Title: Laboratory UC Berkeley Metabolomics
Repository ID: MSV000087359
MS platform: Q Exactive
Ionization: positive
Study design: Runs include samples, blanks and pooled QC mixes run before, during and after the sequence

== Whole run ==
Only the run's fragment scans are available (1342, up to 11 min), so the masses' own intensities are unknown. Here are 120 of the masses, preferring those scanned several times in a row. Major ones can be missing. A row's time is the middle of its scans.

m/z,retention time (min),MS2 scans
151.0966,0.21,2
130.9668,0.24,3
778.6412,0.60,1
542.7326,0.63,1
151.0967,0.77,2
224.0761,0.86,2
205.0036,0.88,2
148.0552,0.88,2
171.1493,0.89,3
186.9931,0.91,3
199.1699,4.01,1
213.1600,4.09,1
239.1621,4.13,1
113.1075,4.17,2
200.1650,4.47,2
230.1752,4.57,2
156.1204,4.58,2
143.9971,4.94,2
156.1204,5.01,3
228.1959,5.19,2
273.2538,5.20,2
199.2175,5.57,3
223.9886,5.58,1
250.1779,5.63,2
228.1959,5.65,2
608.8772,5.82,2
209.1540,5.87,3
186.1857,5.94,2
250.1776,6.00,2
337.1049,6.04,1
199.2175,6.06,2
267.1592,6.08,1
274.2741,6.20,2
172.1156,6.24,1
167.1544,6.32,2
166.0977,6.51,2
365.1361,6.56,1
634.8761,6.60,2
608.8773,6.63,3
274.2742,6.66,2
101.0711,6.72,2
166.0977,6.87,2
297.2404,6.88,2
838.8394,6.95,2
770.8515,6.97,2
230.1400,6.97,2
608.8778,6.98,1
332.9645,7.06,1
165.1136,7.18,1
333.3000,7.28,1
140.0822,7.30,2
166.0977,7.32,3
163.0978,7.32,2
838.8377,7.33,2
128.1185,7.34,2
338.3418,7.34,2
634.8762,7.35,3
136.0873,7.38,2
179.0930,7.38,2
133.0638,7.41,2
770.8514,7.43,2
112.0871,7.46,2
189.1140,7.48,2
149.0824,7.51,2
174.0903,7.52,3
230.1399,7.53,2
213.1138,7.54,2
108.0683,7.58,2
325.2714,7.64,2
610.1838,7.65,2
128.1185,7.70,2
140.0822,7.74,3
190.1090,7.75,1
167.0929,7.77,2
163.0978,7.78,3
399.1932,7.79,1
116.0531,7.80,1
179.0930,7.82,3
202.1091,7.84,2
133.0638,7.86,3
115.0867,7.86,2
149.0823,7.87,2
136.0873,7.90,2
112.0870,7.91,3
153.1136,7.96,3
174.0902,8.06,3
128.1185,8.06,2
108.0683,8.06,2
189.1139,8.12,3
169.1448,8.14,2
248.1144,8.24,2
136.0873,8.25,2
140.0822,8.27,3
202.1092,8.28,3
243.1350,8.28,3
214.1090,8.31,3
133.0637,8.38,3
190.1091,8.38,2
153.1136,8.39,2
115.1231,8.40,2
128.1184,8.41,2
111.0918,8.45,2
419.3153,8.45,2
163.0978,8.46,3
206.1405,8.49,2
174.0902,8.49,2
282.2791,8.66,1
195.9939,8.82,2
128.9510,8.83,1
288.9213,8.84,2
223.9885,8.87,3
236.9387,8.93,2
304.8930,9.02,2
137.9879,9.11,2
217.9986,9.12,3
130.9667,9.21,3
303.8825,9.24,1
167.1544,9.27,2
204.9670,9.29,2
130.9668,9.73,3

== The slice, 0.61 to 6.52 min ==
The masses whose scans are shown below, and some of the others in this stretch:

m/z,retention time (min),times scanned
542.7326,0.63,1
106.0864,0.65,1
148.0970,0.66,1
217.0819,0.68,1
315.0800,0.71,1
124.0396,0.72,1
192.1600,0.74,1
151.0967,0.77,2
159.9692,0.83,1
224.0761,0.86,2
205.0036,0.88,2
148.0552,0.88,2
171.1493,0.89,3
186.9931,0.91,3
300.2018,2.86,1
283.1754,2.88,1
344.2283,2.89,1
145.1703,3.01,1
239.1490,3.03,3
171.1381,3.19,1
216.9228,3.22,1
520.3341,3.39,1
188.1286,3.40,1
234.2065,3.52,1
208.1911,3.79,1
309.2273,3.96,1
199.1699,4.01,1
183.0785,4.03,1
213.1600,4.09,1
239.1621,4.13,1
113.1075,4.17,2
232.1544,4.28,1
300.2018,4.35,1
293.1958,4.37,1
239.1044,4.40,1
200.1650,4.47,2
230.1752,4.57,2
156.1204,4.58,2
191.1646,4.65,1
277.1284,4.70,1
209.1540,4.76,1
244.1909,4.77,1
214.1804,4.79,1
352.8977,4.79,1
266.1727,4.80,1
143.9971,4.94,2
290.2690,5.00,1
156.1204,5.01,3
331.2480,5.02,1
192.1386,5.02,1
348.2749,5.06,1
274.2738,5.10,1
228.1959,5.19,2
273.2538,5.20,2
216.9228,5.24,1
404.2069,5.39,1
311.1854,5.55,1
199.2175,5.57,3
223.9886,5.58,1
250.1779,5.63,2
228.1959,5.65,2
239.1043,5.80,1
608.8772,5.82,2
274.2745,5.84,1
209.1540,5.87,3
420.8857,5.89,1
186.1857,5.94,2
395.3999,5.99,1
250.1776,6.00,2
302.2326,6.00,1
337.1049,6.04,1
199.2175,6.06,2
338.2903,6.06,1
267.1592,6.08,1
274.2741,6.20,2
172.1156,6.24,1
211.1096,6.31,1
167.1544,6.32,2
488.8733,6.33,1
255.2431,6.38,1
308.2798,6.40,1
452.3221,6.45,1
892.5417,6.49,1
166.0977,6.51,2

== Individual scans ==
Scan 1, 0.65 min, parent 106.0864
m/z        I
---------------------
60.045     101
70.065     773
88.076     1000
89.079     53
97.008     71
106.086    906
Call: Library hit: Diethanolamine; C4H11NO2; [M+H]+; OCCNCCO. Compound class: Organonitrogen compounds.
Peak assignments: m/z 60.045 C2H6NO+; m/z 70.065 C4H8N+; m/z 88.076 C4H10NO+; m/z 106.086 precursor

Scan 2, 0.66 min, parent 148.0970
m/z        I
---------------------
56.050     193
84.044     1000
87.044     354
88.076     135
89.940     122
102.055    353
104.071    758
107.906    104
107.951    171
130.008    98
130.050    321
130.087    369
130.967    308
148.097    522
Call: Ion formula C6H14NO3+; adduct and structure open.
Peak assignments: m/z 56.050 C3H6N+; m/z 84.044 C4H6NO+; m/z 87.044 C4H7O2+; m/z 88.076 C4H10NO+; m/z 102.055 C4H8NO2+; m/z 104.071 C4H10NO2+; m/z 130.087 C6H12NO2+; m/z 148.097 precursor

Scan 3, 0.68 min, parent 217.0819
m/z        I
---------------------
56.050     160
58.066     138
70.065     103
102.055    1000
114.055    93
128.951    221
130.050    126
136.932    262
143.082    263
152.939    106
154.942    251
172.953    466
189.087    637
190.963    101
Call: Ion formula C8H13N2O5+; adduct and structure open. Likely class: Carboxylic acids and derivatives.
Peak assignments: m/z 56.050 C3H6N+; m/z 58.066 C3H8N+; m/z 70.065 C4H8N+; m/z 102.055 C4H8NO2+; m/z 114.055 C5H8NO2+; m/z 130.050 C5H8NO3+; m/z 143.082 C6H11N2O2+; m/z 189.087 C7H13N2O4+
Chance of each structure: Ethylenediaminetriacetic acid, O=C(O)CNCCN(CC(=O)O)CC(=O)O as [M+H-H2O]+ 18%; 2-[4-(carboxymethyl)-3-oxopiperazin-1-yl]acetic acid, O=C(O)CN1CCN(CC(=O)O)C(=O)C1 as [M+H]+ 18%; none of these 64%

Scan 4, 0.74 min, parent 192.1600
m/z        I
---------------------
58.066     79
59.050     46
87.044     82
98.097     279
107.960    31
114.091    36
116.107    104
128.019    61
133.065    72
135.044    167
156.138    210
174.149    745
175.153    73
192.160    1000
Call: Level 3: C9H21NO3 | [M+H]+ | Triisopropanolamine or isomer | CC(O)CN(CC(C)O)CC(C)O.
Peak assignments: m/z 59.050 C3H7O+; m/z 98.097 C6H12N+; m/z 114.091 C6H12NO+; m/z 116.107 C6H14NO+; m/z 156.138 C9H18NO+; m/z 174.149 C9H20NO2+; m/z 192.160 precursor

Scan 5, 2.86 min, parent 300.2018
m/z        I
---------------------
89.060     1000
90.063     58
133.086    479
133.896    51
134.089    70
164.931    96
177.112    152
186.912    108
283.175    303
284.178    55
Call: [M+NH4]+ of C12H26O7: Hexaethylene glycol, OCCOCCOCCOCCOCCOCCO. Likely class: Organooxygen compounds.
Peak assignments: m/z 89.060 C4H9O2+ (piece *CCOCCO); m/z 133.086 C6H13O3+ (piece *CCOCCOCCO); m/z 283.175 C12H27O7+
Chance of each structure for C12H26O7 [M+NH4]+: Hexaethylene glycol, OCCOCCOCCOCCOCCOCCO 96%; none of these 4%

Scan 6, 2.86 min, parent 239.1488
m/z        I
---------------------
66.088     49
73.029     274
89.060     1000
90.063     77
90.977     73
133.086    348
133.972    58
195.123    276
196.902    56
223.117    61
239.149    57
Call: Ion formula C10H23O6+; adduct and structure open. Likely class: Organooxygen compounds. Possibly formed in the source.
Peak assignments: m/z 73.029 C3H5O2+; m/z 89.060 C4H9O2+; m/z 133.086 C6H13O3+; m/z 195.123 C8H19O5+; m/z 223.117 C9H19O6+; m/z 239.149 precursor

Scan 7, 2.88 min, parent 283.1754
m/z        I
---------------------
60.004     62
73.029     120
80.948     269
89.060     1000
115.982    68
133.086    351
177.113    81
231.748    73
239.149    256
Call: Elutes with scan 5, and together they fit one molecule, C12H26O7, as [M+NH4]+ there and [M+H]+ here. Likely Hexaethylene glycol, OCCOCCOCCOCCOCCOCCO (C12H26O7, [M+H]+). Likely class: Organooxygen compounds.
Peak assignments: m/z 73.029 C3H5O2+; m/z 89.060 C4H9O2+ (piece *CCOCCO); m/z 133.086 C6H13O3+ (piece *CCOCCOCCO); m/z 177.113 C8H17O4+ (piece *CCOCCOCCOCCO); m/z 239.149 C10H23O6+
Chance of each structure for C12H26O7 [M+H]+: Hexaethylene glycol, OCCOCCOCCOCCOCCOCCO 85%; none of these 15%

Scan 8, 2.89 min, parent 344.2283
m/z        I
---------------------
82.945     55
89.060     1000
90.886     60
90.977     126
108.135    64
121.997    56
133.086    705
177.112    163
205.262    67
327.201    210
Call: [M+NH4]+ of C14H30O8: heptaethylene glycol, OCCOCCOCCOCCOCCOCCOCCO. Likely class: Organooxygen compounds.
Peak assignments: m/z 89.060 C4H9O2+ (piece *CCOCCO); m/z 133.086 C6H13O3+ (piece *CCOCCOCCO); m/z 177.112 C8H17O4+ (piece *CCOCCOCCOCCO); m/z 327.201 C14H31O8+
Chance of each structure for C14H30O8 [M+NH4]+: heptaethylene glycol, OCCOCCOCCOCCOCCOCCOCCO 94%; none of these 6%

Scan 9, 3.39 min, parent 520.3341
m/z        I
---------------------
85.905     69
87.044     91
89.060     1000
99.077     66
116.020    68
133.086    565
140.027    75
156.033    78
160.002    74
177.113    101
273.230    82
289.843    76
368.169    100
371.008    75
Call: [M+NH4]+ of C22H46O12: undecaethylene glycol, OCCOCCOCCOCCOCCOCCOCCOCCOCCOCCOCCO. Likely class: Organooxygen compounds.
Peak assignments: m/z 87.044 C4H7O2+; m/z 89.060 C4H9O2+ (piece *CCOCCO); m/z 133.086 C6H13O3+ (piece *CCOCCOCCO); m/z 177.113 C8H17O4+ (piece *CCOCCOCCOCCO)
Chance of each structure for C22H46O12 [M+NH4]+: undecaethylene glycol, OCCOCCOCCOCCOCCOCCOCCOCCOCCOCCOCCO 92%; none of these 8%

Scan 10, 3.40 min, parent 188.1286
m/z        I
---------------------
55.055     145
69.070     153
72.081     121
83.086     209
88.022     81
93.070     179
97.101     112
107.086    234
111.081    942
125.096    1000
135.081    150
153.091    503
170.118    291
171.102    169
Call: Ion formula C9H18NO3+; adduct and structure open. Likely class: Lactones.
Peak assignments: m/z 55.055 C4H7+; m/z 69.070 C5H9+; m/z 83.086 C6H11+; m/z 93.070 C7H9+; m/z 97.101 C7H13+; m/z 107.086 C8H11+; m/z 111.081 C7H11O+; m/z 125.096 C8H13O+; m/z 135.081 C9H11O+; m/z 153.091 C9H13O2+; m/z 170.118 C9H16NO2+; m/z 171.102 C9H15O3+

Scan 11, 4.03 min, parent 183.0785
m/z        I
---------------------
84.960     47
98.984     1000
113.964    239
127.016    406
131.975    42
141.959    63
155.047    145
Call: [M+H]+ of C6H15O4P: Triethyl phosphate, CCOP(=O)(OCC)OCC. Likely class: Organic phosphoric acids and derivatives.
Peak assignments: m/z 98.984 H4O4P+; m/z 127.016 C2H8O4P+; m/z 155.047 C4H12O4P+
Chance of each structure for C6H15O4P [M+H]+: Triethyl phosphate, CCOP(=O)(OCC)OCC 97%; none of these 3%

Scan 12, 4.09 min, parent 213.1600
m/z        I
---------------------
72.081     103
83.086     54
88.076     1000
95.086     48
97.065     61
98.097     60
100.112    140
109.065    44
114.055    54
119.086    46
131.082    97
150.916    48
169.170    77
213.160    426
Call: Ion C11H21N2O2+, likely [M+H]+ of C11H20N2O2; structure open.
Peak assignments: m/z 72.081 C4H10N+; m/z 83.086 C6H11+; m/z 88.076 C4H10NO+; m/z 95.086 C7H11+; m/z 97.065 C6H9O+; m/z 98.097 C6H12N+; m/z 100.112 C6H14N+; m/z 109.065 C7H9O+; m/z 114.055 C5H8NO2+; m/z 119.086 C9H11+; m/z 131.082 C5H11N2O2+; m/z 169.170 C10H21N2+; m/z 213.160 precursor

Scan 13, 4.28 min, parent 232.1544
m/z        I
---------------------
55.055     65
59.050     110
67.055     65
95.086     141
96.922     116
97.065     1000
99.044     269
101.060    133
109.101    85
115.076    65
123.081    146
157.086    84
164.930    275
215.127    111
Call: Ion C11H22NO4+, likely [M+NH4]+ of C11H18O4; structure open.
Peak assignments: m/z 55.055 C4H7+; m/z 59.050 C3H7O+; m/z 67.055 C5H7+; m/z 95.086 C7H11+; m/z 97.065 C6H9O+; m/z 99.044 C5H7O2+; m/z 101.060 C5H9O2+; m/z 109.101 C8H13+; m/z 115.076 C6H11O2+; m/z 123.081 C8H11O+; m/z 157.086 C8H13O3+; m/z 215.127 C11H19O4+

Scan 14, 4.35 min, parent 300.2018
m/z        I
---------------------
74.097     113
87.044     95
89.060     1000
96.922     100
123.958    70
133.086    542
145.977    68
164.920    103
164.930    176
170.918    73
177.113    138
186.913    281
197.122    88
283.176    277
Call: [M+NH4]+ of C12H26O7: Hexaethylene glycol, OCCOCCOCCOCCOCCOCCO. Likely class: Organooxygen compounds.
Peak assignments: m/z 87.044 C4H7O2+; m/z 89.060 C4H9O2+ (piece *CCOCCO); m/z 133.086 C6H13O3+ (piece *CCOCCOCCO); m/z 283.176 C12H27O7+
Chance of each structure for C12H26O7 [M+NH4]+: Hexaethylene glycol, OCCOCCOCCOCCOCCOCCO 93%; none of these 7%

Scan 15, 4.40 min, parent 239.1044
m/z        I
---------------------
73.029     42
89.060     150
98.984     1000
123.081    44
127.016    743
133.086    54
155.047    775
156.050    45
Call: Ion C9H20O5P+, likely [M+H]+ of C9H19O5P; structure open. Likely class: Organic phosphoric acids and derivatives.
Peak assignments: m/z 73.029 C3H5O2+; m/z 89.060 C4H9O2+; m/z 98.984 H4O4P+; m/z 123.081 C8H11O+; m/z 127.016 C2H8O4P+; m/z 155.047 C4H12O4P+
Chance of each structure for C9H19O5P [M+H]+: CCOP(=O)(OCC)OCC=C(C)CO (in silico) 13%; none of these 87%

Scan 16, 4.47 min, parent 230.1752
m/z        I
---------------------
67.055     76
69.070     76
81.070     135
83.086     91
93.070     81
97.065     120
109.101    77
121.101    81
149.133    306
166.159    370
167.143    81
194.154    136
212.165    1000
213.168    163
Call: Ion C12H24NO3+, likely [M+H]+ of C12H23NO3; structure open. Likely class: Fatty Acyls.
Peak assignments: m/z 67.055 C5H7+; m/z 69.070 C5H9+; m/z 81.070 C6H9+; m/z 83.086 C6H11+; m/z 93.070 C7H9+; m/z 97.065 C6H9O+; m/z 109.101 C8H13+; m/z 121.101 C9H13+; m/z 149.133 C11H17+; m/z 166.159 C11H20N+; m/z 167.143 C11H19O+; m/z 194.154 C12H20NO+; m/z 212.165 C12H22NO2+
Chance of each structure for C12H23NO3 [M+H]+: 12-amino-12-oxododecanoic acid, NC(=O)CCCCCCCCCCC(=O)O (in silico) 21%; none of these 79%

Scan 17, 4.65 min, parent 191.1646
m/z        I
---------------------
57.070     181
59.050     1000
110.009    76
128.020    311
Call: Ion C10H23O3+, likely [M+H]+ of C10H22O3; structure open. Likely class: Organooxygen compounds.
Peak assignments: m/z 57.070 C4H9+; m/z 59.050 C3H7O+
Chance of each structure for C10H22O3 [M+H]+: 1-(1-butoxypropan-2-yloxy)propan-2-ol, CCCCOCC(C)OCC(C)O 27%; 2-(2-butoxypropoxy)propan-1-ol, CCCCOC(C)COC(C)CO 5%; 3-(3-butoxypropoxy)propan-1-ol, CCCCOCCCOCCCO (in silico) 3%; 1-(2-butoxypropoxy)propan-2-ol, CCCCOC(C)COCC(C)O 3%; none of these 62%

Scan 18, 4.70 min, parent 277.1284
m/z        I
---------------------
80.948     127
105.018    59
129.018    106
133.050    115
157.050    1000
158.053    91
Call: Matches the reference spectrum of Triethyl citrate. Formula C12H20O7, ion [M+H]+, structure CCOC(=O)CC(O)(CC(=O)OCC)C(=O)OCC. (Carboxylic acids and derivatives).
Peak assignments: m/z 105.018 C3H5O4+; m/z 129.018 C5H5O4+; m/z 133.050 C5H9O4+; m/z 157.050 C7H9O4+

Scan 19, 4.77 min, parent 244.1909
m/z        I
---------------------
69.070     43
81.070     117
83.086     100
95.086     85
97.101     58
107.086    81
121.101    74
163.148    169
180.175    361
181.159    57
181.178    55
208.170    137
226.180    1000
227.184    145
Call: Ion C13H26NO3+, likely [M+H]+ of C13H25NO3; structure open. Likely class: Fatty Acyls.
Peak assignments: m/z 69.070 C5H9+; m/z 81.070 C6H9+; m/z 83.086 C6H11+; m/z 95.086 C7H11+; m/z 97.101 C7H13+; m/z 107.086 C8H11+; m/z 121.101 C9H13+; m/z 163.148 C12H19+; m/z 180.175 C12H22N+; m/z 181.159 C12H21O+; m/z 208.170 C13H22NO+; m/z 226.180 C13H24NO2+
Chance of each structure for C13H25NO3 [M+H]+: 13-amino-13-oxotridecanoic acid, NC(=O)CCCCCCCCCCCC(=O)O (in silico) 21%; none of these 79%

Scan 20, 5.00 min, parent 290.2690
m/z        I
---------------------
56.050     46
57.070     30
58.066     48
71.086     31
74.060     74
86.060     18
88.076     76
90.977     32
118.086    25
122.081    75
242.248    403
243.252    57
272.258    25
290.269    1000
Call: Ion C16H36NO3+, likely [M+H]+ of C16H35NO3; structure open. Likely class: Organonitrogen compounds.
Peak assignments: m/z 56.050 C3H6N+; m/z 57.070 C4H9+; m/z 58.066 C3H8N+; m/z 71.086 C5H11+; m/z 74.060 C3H8NO+; m/z 86.060 C4H8NO+; m/z 88.076 C4H10NO+; m/z 118.086 C5H12NO2+; m/z 122.081 C4H12NO3+; m/z 242.248 C15H32NO+; m/z 272.258 C16H34NO2+; m/z 290.269 precursor
Chance of each structure for C16H35NO3 [M+H]+: N,N-bis(2-hydroxyethyl)dodecan-1-amine oxide, CCCCCCCCCCCC[N+]([O-])(CCO)CCO 49%; none of these 51%

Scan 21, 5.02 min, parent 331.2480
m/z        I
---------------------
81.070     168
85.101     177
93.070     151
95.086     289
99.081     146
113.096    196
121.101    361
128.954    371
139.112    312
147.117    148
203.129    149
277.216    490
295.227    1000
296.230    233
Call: Ion C18H35O5+, likely [M+H]+ of C18H34O5; structure open.
Peak assignments: m/z 81.070 C6H9+; m/z 85.101 C6H13+; m/z 93.070 C7H9+; m/z 95.086 C7H11+; m/z 99.081 C6H11O+; m/z 113.096 C7H13O+; m/z 121.101 C9H13+; m/z 139.112 C9H15O+; m/z 147.117 C11H15+; m/z 203.129 C10H19O4+; m/z 277.216 C18H29O2+; m/z 295.227 C18H31O3+

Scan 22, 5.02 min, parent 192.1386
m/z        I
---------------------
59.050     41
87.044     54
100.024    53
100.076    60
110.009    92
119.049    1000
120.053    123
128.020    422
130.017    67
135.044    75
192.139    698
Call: Ion formula C12H18NO+; adduct and structure open. Likely class: Benzene and substituted derivatives.
Peak assignments: m/z 59.050 C3H7O+; m/z 100.076 C5H10NO+; m/z 119.049 C8H7O+; m/z 192.139 precursor

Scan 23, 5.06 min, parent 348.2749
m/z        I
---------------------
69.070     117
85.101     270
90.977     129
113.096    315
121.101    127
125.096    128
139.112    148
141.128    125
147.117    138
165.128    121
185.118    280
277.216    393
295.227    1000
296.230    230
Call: Elutes with scan 21, and the two masses fit one molecule, C18H34O5, as [M+H]+ there and [M+NH4]+ here. Tentatively the lipid FA 18:1;O3 (C18H34O5, [M+NH4]+).
Peak assignments: m/z 69.070 C5H9+; m/z 85.101 C6H13+; m/z 113.096 C7H13O+; m/z 121.101 C9H13+; m/z 125.096 C8H13O+; m/z 139.112 C9H15O+; m/z 141.128 C9H17O+; m/z 147.117 C11H15+; m/z 165.128 C11H17O+; m/z 185.118 C10H17O3+; m/z 277.216 C18H29O2+; m/z 295.227 C18H31O3+

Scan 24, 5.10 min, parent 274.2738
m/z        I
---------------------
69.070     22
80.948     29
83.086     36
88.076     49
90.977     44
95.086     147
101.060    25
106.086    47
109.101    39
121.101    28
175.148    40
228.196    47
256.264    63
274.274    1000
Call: Ion formula C16H36NO2+; adduct and structure open.
Peak assignments: m/z 69.070 C5H9+; m/z 83.086 C6H11+; m/z 95.086 C7H11+; m/z 101.060 C5H9O2+; m/z 109.101 C8H13+; m/z 121.101 C9H13+; m/z 256.264 C16H34NO+; m/z 274.274 precursor

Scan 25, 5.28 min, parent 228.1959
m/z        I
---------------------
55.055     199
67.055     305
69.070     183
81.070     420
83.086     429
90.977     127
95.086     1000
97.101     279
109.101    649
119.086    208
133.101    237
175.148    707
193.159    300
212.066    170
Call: Ion formula C13H26NO2+; adduct and structure open. Likely class: Fatty Acyls.
Peak assignments: m/z 55.055 C4H7+; m/z 67.055 C5H7+; m/z 69.070 C5H9+; m/z 81.070 C6H9+; m/z 83.086 C6H11+; m/z 95.086 C7H11+; m/z 97.101 C7H13+; m/z 109.101 C8H13+; m/z 119.086 C9H11+; m/z 133.101 C10H13+; m/z 175.148 C13H19+; m/z 193.159 C13H21O+

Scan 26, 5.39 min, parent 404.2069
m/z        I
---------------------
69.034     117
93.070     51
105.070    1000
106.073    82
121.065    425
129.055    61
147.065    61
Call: Ion C22H30NO6+, likely [M+NH4]+ of C22H26O6; structure open.
Peak assignments: m/z 69.034 C4H5O+; m/z 93.070 C7H9+; m/z 105.070 C8H9+; m/z 121.065 C8H9O+; m/z 129.055 C6H9O3+; m/z 147.065 C6H11O4+
Chance of each structure for C22H26O6 [M+NH4]+: Cc1ccc(C2OC3COC(c4ccc(C)cc4)OC3C(C(O)CO)O2)cc1 47%; Cc1ccc(C2OCC(C(O)C(O)C3COC(c4ccc(C)cc4)O3)O2)cc1 9%; Cc1ccccc1C1OC2COC(c3ccccc3C)OC2C(C(O)CO)O1 4%; Cc1ccc(C2OCC(C3OC(c4ccc(C)cc4)OC3C(O)CO)O2)cc1 3%; none of these 37%

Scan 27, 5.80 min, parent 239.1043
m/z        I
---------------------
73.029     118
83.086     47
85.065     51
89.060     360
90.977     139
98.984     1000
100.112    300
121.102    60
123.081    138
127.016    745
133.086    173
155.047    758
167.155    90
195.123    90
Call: Ion C9H20O5P+, likely [M+H]+ of C9H19O5P; structure open. Likely class: Organic phosphoric acids and derivatives.
Peak assignments: m/z 73.029 C3H5O2+; m/z 83.086 C6H11+; m/z 85.065 C5H9O+; m/z 89.060 C4H9O2+; m/z 98.984 H4O4P+; m/z 121.102 C9H13+; m/z 123.081 C8H11O+; m/z 127.016 C2H8O4P+; m/z 155.047 C4H12O4P+
Chance of each structure for C9H19O5P [M+H]+: CCOP(=O)(OCC)OCC=C(C)CO (in silico) 13%; none of these 87%

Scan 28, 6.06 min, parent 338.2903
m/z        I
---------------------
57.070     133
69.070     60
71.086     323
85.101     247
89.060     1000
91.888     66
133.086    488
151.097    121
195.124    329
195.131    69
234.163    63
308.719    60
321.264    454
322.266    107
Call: Ion C17H40NO5+, likely [M+NH4]+ of C17H36O5; structure open. Likely class: Organooxygen compounds.
Peak assignments: m/z 57.070 C4H9+; m/z 69.070 C5H9+; m/z 71.086 C5H11+; m/z 85.101 C6H13+; m/z 151.097 C6H15O4+; m/z 195.124 C8H19O5+; m/z 321.264 C17H37O5+
Chance of each structure for C17H36O5 [M+NH4]+: 2-[2-[2-(2-nonoxyethoxy)ethoxy]ethoxy]ethanol, CCCCCCCCCOCCOCCOCCOCCO 29%; 2-[2-[2-[2-(7-methyloctoxy)ethoxy]ethoxy]ethoxy]ethanol, CC(C)CCCCCCOCCOCCOCCOCCO 18%; 2-[2-[2-[2-(6-methyloctoxy)ethoxy]ethoxy]ethoxy]ethanol, CCC(C)CCCCCOCCOCCOCCOCCO 9%; none of these 44%

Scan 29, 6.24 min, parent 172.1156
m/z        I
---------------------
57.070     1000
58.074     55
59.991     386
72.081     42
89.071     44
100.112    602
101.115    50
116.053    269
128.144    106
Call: Ion formula C9H18NS+; adduct and structure open. Likely class: Isothiocyanates. Possibly formed in the source.
Peak assignments: m/z 57.070 C4H9+; m/z 59.991 CH2NS+; m/z 72.081 C4H10N+; m/z 100.112 C6H14N+; m/z 116.053 C5H10NS+; m/z 128.144 C8H18N+

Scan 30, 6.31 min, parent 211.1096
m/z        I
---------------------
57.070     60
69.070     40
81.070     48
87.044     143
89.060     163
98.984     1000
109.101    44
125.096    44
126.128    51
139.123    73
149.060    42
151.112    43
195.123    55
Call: Ion C8H20O4P+, likely [M+H]+ of C8H19O4P; structure open. Likely class: Organic phosphoric acids and derivatives.
Peak assignments: m/z 57.070 C4H9+; m/z 69.070 C5H9+; m/z 81.070 C6H9+; m/z 98.984 H4O4P+; m/z 109.101 C8H13+; m/z 125.096 C8H13O+
Chance of each structure for C8H19O4P [M+H]+: Di-n-butyl phosphate, CCCCOP(=O)(O)OCCCC 29%; 2-Ethylhexyl dihydrogen phosphate, CCCCC(CC)COP(=O)(O)O 4%; Octyl dihydrogen phosphate, CCCCCCCCOP(=O)(O)O 3%; none of these 64%

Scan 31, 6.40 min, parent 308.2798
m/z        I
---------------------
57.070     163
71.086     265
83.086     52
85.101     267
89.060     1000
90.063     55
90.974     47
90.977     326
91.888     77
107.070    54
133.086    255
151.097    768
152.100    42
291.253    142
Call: Ion C16H38NO4+, likely [M+NH4]+ of C16H34O4; structure open. Likely class: Organooxygen compounds.
Peak assignments: m/z 57.070 C4H9+; m/z 71.086 C5H11+; m/z 83.086 C6H11+; m/z 85.101 C6H13+; m/z 107.070 C4H11O3+; m/z 151.097 C6H15O4+; m/z 291.253 C16H35O4+
Chance of each structure for C16H34O4 [M+NH4]+: 2-[2-(2-decoxyethoxy)ethoxy]ethanol, CCCCCCCCCCOCCOCCOCCO 49%; 2-[2-[2-(8-methylnonoxy)ethoxy]ethoxy]ethanol, CC(C)CCCCCCCOCCOCCOCCO 14%; 2-[2-[2-(3-methylnonoxy)ethoxy]ethoxy]ethanol, CCCCCCC(C)CCOCCOCCOCCO 6%; 2-[2-[2-(7-methylnonoxy)ethoxy]ethoxy]ethanol, CCC(C)CCCCCCOCCOCCOCCO 4%; none of these 27%

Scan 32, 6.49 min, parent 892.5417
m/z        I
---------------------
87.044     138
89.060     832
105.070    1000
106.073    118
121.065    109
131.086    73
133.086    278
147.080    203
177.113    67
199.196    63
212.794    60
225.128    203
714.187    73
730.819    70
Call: Ion C48H78NO14+, likely [M+NH4]+ of C48H74O14; structure open. Likely class: Benzene and substituted derivatives.
Peak assignments: m/z 87.044 C4H7O2+; m/z 105.070 C8H9+; m/z 121.065 C8H9O+; m/z 131.086 C10H11+; m/z 147.080 C10H11O+; m/z 225.128 C16H17O+

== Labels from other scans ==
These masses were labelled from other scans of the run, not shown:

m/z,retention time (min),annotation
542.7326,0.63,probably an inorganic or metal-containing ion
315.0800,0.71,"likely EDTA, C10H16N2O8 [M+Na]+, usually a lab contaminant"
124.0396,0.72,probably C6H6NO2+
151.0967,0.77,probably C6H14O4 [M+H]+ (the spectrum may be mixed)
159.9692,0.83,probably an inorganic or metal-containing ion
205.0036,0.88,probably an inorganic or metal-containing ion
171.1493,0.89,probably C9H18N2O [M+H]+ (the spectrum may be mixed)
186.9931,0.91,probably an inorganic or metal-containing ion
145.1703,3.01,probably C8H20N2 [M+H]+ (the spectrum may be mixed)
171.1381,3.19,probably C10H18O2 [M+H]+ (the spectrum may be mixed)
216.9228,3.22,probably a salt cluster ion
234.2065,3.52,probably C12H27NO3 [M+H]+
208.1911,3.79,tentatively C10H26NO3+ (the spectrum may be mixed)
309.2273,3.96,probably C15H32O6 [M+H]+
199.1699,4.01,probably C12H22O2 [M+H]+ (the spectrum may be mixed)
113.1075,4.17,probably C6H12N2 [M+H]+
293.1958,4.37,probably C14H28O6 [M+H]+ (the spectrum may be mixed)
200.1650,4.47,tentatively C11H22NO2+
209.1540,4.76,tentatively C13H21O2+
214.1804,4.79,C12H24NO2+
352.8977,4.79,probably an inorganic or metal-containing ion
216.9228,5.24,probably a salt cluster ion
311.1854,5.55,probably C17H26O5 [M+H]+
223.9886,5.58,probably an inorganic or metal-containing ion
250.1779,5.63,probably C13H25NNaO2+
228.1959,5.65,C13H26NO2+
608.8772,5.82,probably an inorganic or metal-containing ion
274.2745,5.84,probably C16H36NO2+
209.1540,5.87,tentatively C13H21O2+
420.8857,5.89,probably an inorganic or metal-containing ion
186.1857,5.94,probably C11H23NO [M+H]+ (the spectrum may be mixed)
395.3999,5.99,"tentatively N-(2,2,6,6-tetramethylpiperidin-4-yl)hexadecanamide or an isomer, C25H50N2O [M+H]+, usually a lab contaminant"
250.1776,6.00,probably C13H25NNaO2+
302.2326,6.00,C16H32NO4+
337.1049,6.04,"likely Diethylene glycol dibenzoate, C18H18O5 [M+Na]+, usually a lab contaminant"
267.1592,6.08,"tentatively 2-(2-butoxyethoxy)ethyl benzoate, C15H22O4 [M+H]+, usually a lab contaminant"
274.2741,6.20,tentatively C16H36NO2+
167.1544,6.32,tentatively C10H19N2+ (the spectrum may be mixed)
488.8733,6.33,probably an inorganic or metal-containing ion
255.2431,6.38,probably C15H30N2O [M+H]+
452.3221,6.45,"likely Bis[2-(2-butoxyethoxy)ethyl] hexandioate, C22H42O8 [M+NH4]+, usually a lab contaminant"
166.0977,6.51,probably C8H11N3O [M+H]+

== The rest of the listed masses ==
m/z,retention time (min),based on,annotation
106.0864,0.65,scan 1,"putatively Diethanolamine, C4H11NO2 [M+H]+, usually a lab contaminant"
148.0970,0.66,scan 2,C6H14NO3+
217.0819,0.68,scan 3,C8H13N2O5+
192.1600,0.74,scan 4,"tentatively Triisopropanolamine or an isomer, C9H21NO3 [M+H]+, usually a lab contaminant"
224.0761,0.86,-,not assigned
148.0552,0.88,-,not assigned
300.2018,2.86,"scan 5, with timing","probably [M+NH4]+ of the molecule that gives 283.1754 (likely Hexaethylene glycol), usually a lab contaminant"
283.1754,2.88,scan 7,"likely Hexaethylene glycol, C12H26O7 [M+H]+, usually a lab contaminant"
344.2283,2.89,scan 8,"heptaethylene glycol, C14H30O8 [M+NH4]+, usually a lab contaminant"
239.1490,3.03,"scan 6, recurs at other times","C10H23O6+ (perhaps background, or a peak's tail)"
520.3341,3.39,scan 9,"undecaethylene glycol, C22H46O12 [M+NH4]+, usually a lab contaminant"
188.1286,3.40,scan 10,C9H18NO3+
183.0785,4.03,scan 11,"Triethyl phosphate, C6H15O4P [M+H]+, usually a lab contaminant"
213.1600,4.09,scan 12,probably C11H20N2O2 [M+H]+
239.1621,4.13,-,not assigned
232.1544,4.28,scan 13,probably C11H18O4 [M+NH4]+
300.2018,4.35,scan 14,"Hexaethylene glycol, C12H26O7 [M+NH4]+, usually a lab contaminant"
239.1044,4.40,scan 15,probably C9H19O5P [M+H]+
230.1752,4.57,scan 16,probably C12H23NO3 [M+H]+
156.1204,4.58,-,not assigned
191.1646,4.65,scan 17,probably C10H22O3 [M+H]+
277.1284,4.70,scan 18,"putatively Triethyl citrate, C12H20O7 [M+H]+, usually a lab contaminant"
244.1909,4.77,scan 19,probably C13H25NO3 [M+H]+
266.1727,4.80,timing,probably [M+Na]+ of the molecule that gives 244.1909 (C13H25NO3)
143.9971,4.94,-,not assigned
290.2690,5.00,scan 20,probably C16H35NO3 [M+H]+
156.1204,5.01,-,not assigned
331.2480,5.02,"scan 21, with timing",probably [M+H]+ of the molecule that gives 348.2749 (tentatively FA 18:1;O3)
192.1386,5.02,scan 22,C12H18NO+
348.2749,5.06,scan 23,"tentatively FA 18:1;O3, C18H34O5 [M+NH4]+"
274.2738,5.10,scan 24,C16H36NO2+
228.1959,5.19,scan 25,C13H26NO2+
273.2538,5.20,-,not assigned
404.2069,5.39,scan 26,probably C22H26O6 [M+NH4]+
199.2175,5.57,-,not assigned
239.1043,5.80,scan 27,probably C9H19O5P [M+H]+
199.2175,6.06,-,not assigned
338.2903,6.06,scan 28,probably C17H36O5 [M+NH4]+
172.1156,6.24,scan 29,C9H18NS+
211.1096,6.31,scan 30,probably C8H19O4P [M+H]+
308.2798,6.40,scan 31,probably C16H34O4 [M+NH4]+
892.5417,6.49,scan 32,probably C48H74O14 [M+NH4]+

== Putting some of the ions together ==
- At 2.88 min, 2 masses probably come from one molecule, likely Hexaethylene glycol (C12H26O7), usually a lab contaminant: 283.1754 [M+H]+ and 300.2018 [M+NH4]+.
- At 4.77 min, 2 masses probably come from one molecule, C13H25NO3: 244.1909 [M+H]+ and 266.1727 [M+Na]+.
- At 5.06 min, 2 masses probably come from one molecule, tentatively FA 18:1;O3 (C18H34O5): 348.2749 [M+NH4]+ and 331.2480 [M+H]+.